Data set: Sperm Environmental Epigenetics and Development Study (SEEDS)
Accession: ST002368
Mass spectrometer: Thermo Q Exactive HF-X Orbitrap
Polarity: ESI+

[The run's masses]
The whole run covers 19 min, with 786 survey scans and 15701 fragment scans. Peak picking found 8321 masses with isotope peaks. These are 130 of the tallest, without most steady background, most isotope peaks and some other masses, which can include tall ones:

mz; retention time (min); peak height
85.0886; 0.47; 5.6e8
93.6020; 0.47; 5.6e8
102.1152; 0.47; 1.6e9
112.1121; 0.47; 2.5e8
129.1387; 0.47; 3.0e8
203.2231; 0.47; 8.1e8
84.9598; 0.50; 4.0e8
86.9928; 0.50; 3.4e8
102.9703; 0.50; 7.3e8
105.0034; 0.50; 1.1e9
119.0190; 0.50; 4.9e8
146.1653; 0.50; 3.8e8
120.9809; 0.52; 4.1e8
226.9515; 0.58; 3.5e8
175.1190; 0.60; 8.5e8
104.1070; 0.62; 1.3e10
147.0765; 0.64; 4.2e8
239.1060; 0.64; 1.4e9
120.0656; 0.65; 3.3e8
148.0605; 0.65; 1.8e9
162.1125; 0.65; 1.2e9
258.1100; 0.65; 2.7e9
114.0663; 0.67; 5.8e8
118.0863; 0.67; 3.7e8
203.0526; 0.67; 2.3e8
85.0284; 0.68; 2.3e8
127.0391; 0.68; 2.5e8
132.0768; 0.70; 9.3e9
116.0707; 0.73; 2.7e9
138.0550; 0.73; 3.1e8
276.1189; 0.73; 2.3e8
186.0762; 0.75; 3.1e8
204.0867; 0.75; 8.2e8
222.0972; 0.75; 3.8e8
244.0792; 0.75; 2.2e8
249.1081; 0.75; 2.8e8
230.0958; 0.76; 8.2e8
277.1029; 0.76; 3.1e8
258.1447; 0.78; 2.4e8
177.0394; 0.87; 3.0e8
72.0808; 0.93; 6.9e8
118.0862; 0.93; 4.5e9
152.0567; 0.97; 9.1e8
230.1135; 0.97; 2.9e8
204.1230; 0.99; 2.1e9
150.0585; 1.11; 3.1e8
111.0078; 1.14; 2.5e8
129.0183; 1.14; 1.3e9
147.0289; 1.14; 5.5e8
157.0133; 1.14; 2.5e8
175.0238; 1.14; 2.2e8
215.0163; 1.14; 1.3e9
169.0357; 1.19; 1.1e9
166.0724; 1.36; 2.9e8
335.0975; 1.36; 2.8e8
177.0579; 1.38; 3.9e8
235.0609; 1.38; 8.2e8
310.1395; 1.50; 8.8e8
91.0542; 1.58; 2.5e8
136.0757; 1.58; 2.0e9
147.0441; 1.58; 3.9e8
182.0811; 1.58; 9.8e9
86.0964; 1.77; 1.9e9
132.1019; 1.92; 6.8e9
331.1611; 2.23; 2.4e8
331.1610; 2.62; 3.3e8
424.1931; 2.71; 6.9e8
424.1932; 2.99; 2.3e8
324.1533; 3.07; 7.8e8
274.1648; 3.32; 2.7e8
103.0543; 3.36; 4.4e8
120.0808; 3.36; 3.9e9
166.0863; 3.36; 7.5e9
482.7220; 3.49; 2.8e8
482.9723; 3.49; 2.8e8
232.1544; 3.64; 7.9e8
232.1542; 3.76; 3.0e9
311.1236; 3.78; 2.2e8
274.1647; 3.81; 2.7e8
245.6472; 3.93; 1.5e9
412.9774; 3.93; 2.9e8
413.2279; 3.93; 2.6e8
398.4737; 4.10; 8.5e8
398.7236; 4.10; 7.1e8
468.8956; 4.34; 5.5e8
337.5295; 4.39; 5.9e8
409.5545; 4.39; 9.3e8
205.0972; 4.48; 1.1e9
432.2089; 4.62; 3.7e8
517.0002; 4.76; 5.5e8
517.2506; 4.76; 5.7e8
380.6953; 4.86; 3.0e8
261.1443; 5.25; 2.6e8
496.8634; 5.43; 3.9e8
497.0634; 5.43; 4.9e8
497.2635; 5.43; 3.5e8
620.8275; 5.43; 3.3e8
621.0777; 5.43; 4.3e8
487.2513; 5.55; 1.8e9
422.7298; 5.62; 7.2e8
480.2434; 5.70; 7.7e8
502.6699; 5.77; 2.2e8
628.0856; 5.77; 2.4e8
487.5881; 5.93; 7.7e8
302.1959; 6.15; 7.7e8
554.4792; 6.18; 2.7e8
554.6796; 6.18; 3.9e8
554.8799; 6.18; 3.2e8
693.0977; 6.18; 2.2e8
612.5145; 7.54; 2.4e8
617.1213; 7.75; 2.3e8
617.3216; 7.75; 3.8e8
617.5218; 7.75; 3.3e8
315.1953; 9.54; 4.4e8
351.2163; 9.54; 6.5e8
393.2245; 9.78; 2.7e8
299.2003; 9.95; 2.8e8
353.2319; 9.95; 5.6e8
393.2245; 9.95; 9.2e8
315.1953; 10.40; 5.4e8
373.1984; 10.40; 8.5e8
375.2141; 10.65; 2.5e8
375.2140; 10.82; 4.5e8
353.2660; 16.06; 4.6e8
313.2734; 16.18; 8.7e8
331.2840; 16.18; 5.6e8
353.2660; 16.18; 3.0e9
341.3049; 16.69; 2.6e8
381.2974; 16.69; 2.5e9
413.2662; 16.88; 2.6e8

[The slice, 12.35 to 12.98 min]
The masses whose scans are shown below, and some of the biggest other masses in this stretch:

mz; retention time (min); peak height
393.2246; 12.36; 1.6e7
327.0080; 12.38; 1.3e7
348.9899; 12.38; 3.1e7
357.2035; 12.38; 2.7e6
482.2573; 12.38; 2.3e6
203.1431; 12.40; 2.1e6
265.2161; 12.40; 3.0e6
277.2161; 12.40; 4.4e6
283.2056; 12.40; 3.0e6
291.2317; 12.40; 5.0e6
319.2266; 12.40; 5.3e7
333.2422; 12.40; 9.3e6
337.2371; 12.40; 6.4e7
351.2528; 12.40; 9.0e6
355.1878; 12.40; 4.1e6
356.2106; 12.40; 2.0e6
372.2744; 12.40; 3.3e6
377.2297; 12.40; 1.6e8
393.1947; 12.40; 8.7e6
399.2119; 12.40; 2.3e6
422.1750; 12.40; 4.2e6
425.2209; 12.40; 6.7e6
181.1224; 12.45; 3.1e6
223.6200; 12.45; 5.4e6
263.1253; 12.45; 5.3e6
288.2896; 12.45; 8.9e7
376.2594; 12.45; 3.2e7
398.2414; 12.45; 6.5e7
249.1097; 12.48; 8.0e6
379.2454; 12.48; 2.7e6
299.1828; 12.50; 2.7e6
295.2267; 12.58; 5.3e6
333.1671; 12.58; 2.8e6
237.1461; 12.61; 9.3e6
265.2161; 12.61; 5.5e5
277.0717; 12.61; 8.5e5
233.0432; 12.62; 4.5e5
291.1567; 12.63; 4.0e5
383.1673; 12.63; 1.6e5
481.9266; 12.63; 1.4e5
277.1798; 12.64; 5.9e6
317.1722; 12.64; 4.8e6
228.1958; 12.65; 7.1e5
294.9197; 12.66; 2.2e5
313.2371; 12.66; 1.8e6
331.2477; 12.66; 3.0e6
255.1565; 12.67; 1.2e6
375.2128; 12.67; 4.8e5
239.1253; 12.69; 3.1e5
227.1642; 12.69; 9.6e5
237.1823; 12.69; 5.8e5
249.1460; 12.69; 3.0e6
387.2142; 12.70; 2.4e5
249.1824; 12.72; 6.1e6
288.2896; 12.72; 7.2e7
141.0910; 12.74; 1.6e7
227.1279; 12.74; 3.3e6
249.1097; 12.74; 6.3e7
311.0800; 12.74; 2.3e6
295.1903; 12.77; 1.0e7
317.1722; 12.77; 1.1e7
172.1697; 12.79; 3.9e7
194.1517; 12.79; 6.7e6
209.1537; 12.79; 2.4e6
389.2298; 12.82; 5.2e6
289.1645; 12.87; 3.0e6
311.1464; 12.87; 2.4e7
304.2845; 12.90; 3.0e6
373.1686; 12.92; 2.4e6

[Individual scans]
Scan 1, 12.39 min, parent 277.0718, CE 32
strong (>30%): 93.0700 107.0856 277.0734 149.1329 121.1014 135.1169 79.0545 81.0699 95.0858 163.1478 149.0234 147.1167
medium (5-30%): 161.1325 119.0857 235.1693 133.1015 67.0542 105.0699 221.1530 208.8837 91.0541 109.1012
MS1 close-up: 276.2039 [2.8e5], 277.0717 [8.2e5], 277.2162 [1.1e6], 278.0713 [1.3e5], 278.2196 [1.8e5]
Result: Likely inorganic or metal-containing ion. A better scan would help confirm this. The spectrum may be mixed.

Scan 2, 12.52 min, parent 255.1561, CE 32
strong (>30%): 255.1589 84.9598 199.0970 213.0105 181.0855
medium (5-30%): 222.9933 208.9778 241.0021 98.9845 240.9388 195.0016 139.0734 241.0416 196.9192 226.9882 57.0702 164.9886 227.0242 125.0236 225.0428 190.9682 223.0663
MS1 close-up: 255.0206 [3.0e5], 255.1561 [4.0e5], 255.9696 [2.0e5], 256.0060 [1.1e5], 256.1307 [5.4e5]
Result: Small ions: 57.0702 C4H9+. The spectrum may be mixed.

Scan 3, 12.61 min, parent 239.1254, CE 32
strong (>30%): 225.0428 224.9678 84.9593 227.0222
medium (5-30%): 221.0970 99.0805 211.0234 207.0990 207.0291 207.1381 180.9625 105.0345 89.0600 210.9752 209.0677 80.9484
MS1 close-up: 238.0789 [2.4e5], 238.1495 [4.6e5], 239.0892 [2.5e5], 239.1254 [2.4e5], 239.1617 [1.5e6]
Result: Likely metal adduct ion. The spectrum may be mixed.

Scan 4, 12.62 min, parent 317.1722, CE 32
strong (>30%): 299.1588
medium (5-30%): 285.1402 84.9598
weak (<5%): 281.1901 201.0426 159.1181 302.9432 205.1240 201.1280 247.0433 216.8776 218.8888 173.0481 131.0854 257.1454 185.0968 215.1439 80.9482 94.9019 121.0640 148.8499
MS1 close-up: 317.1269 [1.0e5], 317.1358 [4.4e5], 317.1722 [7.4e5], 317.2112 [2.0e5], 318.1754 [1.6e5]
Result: Best ion formula, uncertain: C17H26NaO4+. A better scan would help confirm this. The spectrum may be mixed.

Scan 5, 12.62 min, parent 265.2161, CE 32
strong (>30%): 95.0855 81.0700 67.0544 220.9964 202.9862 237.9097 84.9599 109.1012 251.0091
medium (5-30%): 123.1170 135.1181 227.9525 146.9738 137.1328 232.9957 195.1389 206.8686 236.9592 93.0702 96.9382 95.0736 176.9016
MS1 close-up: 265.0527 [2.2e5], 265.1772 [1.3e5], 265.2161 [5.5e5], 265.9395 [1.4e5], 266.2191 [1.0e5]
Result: Composition C17H29O2+; not identified further. A better scan would help confirm this. The spectrum may be mixed.

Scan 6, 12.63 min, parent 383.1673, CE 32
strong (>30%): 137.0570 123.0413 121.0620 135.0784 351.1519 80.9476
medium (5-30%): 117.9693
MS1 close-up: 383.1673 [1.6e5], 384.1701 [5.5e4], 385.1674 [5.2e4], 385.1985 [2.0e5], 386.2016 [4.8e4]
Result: Formula candidates: C17H28NaO8+, score 0.18.

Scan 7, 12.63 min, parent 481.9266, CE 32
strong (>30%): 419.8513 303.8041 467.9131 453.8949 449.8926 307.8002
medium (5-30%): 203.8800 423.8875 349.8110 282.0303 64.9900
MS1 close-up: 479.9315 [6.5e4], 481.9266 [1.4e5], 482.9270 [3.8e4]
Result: Likely inorganic or metal-containing ion.

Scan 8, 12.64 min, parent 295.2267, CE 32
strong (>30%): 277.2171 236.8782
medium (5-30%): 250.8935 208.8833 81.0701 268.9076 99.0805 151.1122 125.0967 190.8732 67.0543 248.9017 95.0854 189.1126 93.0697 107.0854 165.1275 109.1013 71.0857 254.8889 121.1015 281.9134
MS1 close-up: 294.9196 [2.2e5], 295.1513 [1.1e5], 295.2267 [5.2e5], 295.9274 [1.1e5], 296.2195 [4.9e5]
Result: Losses from the precursor: H2O to 277.2171. Small ions: 165.1275 C11H17O+, 151.1122 C10H15O+, 125.0967 C8H13O+, 121.1015 C9H13+, 109.1013 C8H13+, 107.0854 C8H11+, 99.0805 C6H11O+, 95.0854 C7H11+, 93.0697 C7H9+, 81.0701 C6H9+, 71.0857 C5H11+, 67.0543 C5H7+. The spectrum may be mixed.

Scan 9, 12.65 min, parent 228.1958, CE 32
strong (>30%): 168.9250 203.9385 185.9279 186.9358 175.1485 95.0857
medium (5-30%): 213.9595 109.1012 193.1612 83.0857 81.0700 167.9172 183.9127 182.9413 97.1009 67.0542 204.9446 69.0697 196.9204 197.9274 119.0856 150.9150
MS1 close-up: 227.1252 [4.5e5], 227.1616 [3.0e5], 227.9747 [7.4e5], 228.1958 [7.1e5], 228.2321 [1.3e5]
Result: Best ion formula, uncertain: C13H26NO2+. This spectrum alone may not be enough to confirm it. Some main peaks are unassigned, so the spectrum may be mixed. The spectrum may be mixed.

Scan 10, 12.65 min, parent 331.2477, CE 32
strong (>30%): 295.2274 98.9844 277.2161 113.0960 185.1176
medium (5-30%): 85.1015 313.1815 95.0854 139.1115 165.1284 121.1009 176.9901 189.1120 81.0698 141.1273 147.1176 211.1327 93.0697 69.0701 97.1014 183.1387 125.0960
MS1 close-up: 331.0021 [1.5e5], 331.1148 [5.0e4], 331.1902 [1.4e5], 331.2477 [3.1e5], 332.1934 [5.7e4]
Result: Ion C18H35O5+, likely [M+H]+ of C18H34O5; structure open. The spectrum may be mixed.
Fragment ions: 295.2274 C18H31O3+ (loss of 2 H2O); 277.2161 C18H29O2+ (loss of 3 H2O); 189.1120 C9H17O4+; 185.1176 C10H17O3+; 183.1387 C11H19O2+; 165.1284 C11H17O+; 147.1176 C11H15+; 141.1273 C9H17O+; 139.1115 C9H15O+; 125.0960 C8H13O+; 121.1009 C9H13+; 113.0960 C7H13O+; 97.1014 C7H13+; 95.0854 C7H11+; 93.0697 C7H9+; 85.1015 C6H13+; 81.0698 C6H9+; 69.0701 C5H9+

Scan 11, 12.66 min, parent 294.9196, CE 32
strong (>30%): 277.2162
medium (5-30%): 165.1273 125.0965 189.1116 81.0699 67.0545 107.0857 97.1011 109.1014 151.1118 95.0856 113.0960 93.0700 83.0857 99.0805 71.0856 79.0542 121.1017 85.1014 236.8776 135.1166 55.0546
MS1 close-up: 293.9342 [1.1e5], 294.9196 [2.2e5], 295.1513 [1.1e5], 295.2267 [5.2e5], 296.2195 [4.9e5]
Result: Likely inorganic or metal-containing ion. A better scan would help confirm this. The spectrum may be mixed.

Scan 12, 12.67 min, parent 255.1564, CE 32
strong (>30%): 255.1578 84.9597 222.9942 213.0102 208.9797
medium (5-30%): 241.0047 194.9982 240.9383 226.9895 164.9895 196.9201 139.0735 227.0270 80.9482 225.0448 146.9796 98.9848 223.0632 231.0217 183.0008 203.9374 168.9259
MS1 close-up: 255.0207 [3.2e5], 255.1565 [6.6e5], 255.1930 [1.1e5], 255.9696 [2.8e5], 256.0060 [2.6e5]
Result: Best ion formula, uncertain: C12H24NaO4+. This spectrum alone may not be enough to confirm it. Some main peaks are unassigned, so the spectrum may be mixed.

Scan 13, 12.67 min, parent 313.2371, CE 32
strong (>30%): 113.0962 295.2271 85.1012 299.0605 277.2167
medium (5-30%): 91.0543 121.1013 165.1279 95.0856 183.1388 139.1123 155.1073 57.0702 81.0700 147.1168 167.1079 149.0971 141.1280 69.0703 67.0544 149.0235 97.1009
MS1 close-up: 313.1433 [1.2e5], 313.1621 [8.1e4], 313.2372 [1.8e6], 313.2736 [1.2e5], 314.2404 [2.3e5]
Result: Comes out with scan 10, and together they fit one molecule, C18H34O5, as [M+H]+ there and [M+H-H2O]+ here. That would make the ion C18H33O4+.
Fragment ions: 295.2271 C18H31O3+ (loss of H2O); 277.2167 C18H29O2+ (loss of 2 H2O); 183.1388 C11H19O2+; 165.1279 C11H17O+; 155.1073 C9H15O2+; 149.0971 C10H13O+; 147.1168 C11H15+; 141.1280 C9H17O+; 139.1123 C9H15O+; 121.1013 C9H13+; 113.0962 C7H13O+; 97.1009 C7H13+; 95.0856 C7H11+; 91.0543 C7H7+; 85.1012 C6H13+; 81.0700 C6H9+; 69.0703 C5H9+; 67.0544 C5H7+; 57.0702 C4H9+

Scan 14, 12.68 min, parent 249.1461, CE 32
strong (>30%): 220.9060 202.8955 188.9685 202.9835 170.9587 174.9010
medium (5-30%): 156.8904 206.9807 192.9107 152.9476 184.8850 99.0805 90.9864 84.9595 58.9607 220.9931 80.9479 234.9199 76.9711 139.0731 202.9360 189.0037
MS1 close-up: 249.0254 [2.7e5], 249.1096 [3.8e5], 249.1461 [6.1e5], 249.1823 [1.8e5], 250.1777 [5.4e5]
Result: Composition C13H22NaO3+; not identified further. Another ion of the same compound would help confirm this. The spectrum may be mixed.

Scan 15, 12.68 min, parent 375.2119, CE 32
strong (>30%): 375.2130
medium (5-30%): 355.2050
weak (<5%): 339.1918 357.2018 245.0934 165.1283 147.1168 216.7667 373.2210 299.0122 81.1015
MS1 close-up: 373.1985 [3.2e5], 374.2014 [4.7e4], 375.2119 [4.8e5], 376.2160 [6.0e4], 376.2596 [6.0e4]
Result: Losses from the precursor: H2O to 357.2018, HF to 355.2050, 2 H2O to 339.1918. Small ions: 147.1168 C11H15+.

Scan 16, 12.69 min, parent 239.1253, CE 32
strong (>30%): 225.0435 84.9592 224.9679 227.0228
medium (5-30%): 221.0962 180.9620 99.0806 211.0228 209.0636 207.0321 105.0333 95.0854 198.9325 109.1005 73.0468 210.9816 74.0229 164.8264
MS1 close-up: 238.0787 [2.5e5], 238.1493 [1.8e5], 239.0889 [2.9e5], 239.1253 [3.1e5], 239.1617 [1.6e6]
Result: Likely siloxane background ion. The spectrum may be mixed.

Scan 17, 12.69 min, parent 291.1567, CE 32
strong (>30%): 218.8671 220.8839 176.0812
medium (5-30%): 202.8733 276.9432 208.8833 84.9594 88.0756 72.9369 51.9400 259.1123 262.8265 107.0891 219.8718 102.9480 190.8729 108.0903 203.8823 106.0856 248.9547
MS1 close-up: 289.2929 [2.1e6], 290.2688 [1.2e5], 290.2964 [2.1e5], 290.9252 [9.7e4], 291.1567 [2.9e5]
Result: Likely inorganic or metal-containing ion.

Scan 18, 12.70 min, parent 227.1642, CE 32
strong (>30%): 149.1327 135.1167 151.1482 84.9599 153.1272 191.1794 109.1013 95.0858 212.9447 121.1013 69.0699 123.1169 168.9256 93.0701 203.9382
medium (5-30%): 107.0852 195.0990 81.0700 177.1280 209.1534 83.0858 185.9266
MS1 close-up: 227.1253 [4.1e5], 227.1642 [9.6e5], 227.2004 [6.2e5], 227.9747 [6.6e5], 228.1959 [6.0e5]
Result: Ion C13H23O3+, likely [M+H]+ of C13H22O3; structure open. The spectrum may be mixed.
Fragment ions: 209.1534 C13H21O2+ (loss of H2O); 177.1280 C12H17O+; 153.1272 C10H17O+ (loss of C3H6O2); 151.1482 C11H19+ (loss of C2H4O3); 149.1327 C11H17+ (loss of C2H6O3); 135.1167 C10H15+ (loss of C3H8O3); 123.1169 C9H15+; 121.1013 C9H13+; 109.1013 C8H13+; 107.0852 C8H11+; 95.0858 C7H11+; 93.0701 C7H9+; 83.0858 C6H11+; 81.0700 C6H9+; 69.0699 C5H9+
Candidates for C13H22O3 [M+H]+, with the chance of each: 42% Methyl dihydrojasmonate, CCCCCC1C(=O)CCC1CC(=O)OC; 58% none of these

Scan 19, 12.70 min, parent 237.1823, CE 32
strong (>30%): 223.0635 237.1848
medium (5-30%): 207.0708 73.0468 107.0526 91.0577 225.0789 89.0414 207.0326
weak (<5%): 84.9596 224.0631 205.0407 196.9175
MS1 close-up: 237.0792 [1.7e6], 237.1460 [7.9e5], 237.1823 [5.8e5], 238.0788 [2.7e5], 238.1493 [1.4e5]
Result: Likely siloxane background ion. The spectrum may be mixed.

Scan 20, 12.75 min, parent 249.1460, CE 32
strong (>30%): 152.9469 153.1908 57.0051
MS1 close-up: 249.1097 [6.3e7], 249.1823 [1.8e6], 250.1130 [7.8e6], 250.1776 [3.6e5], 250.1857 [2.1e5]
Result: Elutes with scan 18, and together they fit one molecule, C13H22O3, as [M+H]+ there and [M+Na]+ here. So this ion is probably C13H22NaO3+.

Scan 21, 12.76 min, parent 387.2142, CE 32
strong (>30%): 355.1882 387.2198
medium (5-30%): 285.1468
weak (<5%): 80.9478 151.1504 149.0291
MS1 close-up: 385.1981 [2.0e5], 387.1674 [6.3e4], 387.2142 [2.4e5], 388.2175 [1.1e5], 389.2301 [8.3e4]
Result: Losses from the precursor: CH4O to 355.1882.

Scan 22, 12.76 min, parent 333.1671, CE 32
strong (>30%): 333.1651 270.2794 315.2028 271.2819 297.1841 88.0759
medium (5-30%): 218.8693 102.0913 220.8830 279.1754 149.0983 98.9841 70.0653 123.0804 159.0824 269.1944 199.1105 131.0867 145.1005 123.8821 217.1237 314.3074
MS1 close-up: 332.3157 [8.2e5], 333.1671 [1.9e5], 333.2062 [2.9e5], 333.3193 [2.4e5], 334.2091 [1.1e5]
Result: Small ions: 123.0804 C8H11O+, 102.0913 C5H12NO+, 88.0759 C4H10NO+, 70.0653 C4H8N+. The spectrum may be mixed.

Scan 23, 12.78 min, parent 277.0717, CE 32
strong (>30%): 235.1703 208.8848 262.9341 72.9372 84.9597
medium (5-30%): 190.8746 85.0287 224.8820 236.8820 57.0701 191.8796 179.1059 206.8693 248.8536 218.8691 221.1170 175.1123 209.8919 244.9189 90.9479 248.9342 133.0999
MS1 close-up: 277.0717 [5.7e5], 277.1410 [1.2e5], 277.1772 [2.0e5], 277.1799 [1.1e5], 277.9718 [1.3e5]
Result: Likely inorganic or metal-containing ion. The spectrum may be mixed.

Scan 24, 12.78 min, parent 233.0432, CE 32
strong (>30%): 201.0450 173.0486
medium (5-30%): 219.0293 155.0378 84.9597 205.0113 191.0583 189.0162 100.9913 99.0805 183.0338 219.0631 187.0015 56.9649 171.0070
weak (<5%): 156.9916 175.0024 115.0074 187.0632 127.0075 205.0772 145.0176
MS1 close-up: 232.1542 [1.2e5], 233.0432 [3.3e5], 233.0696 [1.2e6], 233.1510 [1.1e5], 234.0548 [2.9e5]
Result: No confident match or formula. The spectrum may be mixed.

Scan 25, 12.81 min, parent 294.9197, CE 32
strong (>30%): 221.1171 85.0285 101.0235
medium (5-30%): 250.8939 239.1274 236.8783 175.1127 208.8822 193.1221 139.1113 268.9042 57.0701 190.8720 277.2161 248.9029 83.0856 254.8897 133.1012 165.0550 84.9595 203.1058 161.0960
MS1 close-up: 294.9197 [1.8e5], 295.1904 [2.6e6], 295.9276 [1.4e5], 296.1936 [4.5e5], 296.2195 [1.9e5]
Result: Likely inorganic or metal-containing ion. A better scan would help confirm this. The spectrum may be mixed.

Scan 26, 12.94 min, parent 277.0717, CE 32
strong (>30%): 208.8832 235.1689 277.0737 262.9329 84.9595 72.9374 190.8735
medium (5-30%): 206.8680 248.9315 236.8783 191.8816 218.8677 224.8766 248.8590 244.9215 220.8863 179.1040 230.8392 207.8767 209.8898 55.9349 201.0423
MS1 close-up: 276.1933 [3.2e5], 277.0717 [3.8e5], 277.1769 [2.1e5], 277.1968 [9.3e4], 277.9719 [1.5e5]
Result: Likely inorganic or metal-containing ion. The spectrum may be mixed.

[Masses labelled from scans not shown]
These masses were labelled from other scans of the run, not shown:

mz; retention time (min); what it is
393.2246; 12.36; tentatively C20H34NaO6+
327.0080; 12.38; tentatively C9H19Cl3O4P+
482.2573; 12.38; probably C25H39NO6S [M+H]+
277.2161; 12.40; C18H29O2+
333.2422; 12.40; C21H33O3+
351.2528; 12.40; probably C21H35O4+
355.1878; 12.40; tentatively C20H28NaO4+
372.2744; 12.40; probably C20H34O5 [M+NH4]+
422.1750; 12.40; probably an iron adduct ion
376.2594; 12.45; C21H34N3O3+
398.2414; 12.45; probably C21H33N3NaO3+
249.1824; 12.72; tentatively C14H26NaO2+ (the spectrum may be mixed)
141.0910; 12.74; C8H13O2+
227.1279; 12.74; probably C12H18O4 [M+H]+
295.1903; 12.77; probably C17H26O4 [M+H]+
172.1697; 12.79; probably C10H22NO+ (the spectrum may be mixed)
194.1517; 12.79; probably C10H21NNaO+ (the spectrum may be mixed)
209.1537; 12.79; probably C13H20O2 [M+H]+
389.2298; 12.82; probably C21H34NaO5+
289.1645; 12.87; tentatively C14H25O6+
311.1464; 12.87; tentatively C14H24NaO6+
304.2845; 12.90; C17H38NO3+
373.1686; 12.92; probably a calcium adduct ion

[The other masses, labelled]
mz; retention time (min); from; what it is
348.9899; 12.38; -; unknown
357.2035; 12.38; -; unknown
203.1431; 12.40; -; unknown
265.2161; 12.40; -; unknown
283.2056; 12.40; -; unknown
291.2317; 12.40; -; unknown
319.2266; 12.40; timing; probably [M+H-2H2O]+ of the molecule that gives 372.2744 (C20H34O5)
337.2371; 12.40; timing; probably [M+H-H2O]+ of the molecule that gives 372.2744 (C20H34O5)
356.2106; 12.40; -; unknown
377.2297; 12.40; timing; probably [M+Na]+ of the molecule that gives 372.2744 (C20H34O5)
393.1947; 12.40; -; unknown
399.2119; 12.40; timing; probably [M+2Na-H]+ of the molecule that gives 372.2744 (C20H34O5)
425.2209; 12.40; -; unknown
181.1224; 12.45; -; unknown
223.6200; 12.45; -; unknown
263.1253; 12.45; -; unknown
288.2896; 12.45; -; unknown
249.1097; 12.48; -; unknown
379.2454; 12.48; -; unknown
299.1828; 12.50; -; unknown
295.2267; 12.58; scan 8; unknown
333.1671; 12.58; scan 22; unknown
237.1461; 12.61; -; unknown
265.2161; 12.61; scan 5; probably C17H29O2+ (the spectrum may be mixed)
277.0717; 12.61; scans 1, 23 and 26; probably an inorganic or metal-containing ion
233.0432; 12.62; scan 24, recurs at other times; unknown (perhaps background, or a peak's tail)
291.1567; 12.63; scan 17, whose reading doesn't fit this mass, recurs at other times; unknown (perhaps background, or a peak's tail)
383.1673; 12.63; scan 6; unknown
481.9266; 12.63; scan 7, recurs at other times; probably an inorganic or metal-containing ion (perhaps background, or a peak's tail)
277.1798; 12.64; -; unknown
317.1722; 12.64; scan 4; tentatively C17H26NaO4+ (the spectrum may be mixed)
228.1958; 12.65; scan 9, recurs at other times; tentatively C13H26NO2+ (the spectrum may be mixed) (perhaps background, or a peak's tail)
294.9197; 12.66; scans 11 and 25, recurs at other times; probably an inorganic or metal-containing ion (perhaps background, or a peak's tail)
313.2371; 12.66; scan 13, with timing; probably [M+H-H2O]+ of the molecule that gives 331.2477 (C18H34O5)
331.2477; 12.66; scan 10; probably C18H34O5 [M+H]+ (the spectrum may be mixed)
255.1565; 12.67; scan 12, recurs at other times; tentatively C12H24NaO4+ (the spectrum may be mixed) (perhaps background, or a peak's tail)
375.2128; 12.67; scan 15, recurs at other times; unknown (perhaps background, or a peak's tail)
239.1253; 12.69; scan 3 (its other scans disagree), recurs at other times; probably a metal adduct ion (perhaps background, or a peak's tail)
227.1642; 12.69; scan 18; probably C13H22O3 [M+H]+ (the spectrum may be mixed)
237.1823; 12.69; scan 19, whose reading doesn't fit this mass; unknown
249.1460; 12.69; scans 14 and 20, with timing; probably [M+Na]+ of the molecule that gives 227.1642 (C13H22O3)
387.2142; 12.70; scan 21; unknown
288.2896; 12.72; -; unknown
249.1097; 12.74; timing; probably [M+Na]+ of the molecule that gives 227.1279 (C12H18O4)
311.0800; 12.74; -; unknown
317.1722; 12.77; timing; probably [M+Na]+ of the molecule that gives 295.1903 (C17H26O4)

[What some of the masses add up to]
- At 12.40 min, 5 masses probably come from one molecule, C20H34O5: 372.2744 [M+NH4]+, 377.2297 [M+Na]+, 337.2371 [M+H-H2O]+, 319.2266 [M+H-2H2O]+ and 399.2119 [M+2Na-H]+.
- At 12.66 min, 2 masses probably come from one molecule, C18H34O5: 331.2477 [M+H]+ and 313.2371 [M+H-H2O]+.
- At 12.69 min, 2 masses probably come from one molecule, C13H22O3: 227.1642 [M+H]+ and 249.1460 [M+Na]+.
- At 12.74 min, 2 masses probably come from one molecule, C12H18O4: 227.1279 [M+H]+ and 249.1097 [M+Na]+.
- At 12.77 min, 2 masses probably come from one molecule, C17H26O4: 295.1903 [M+H]+ and 317.1722 [M+Na]+.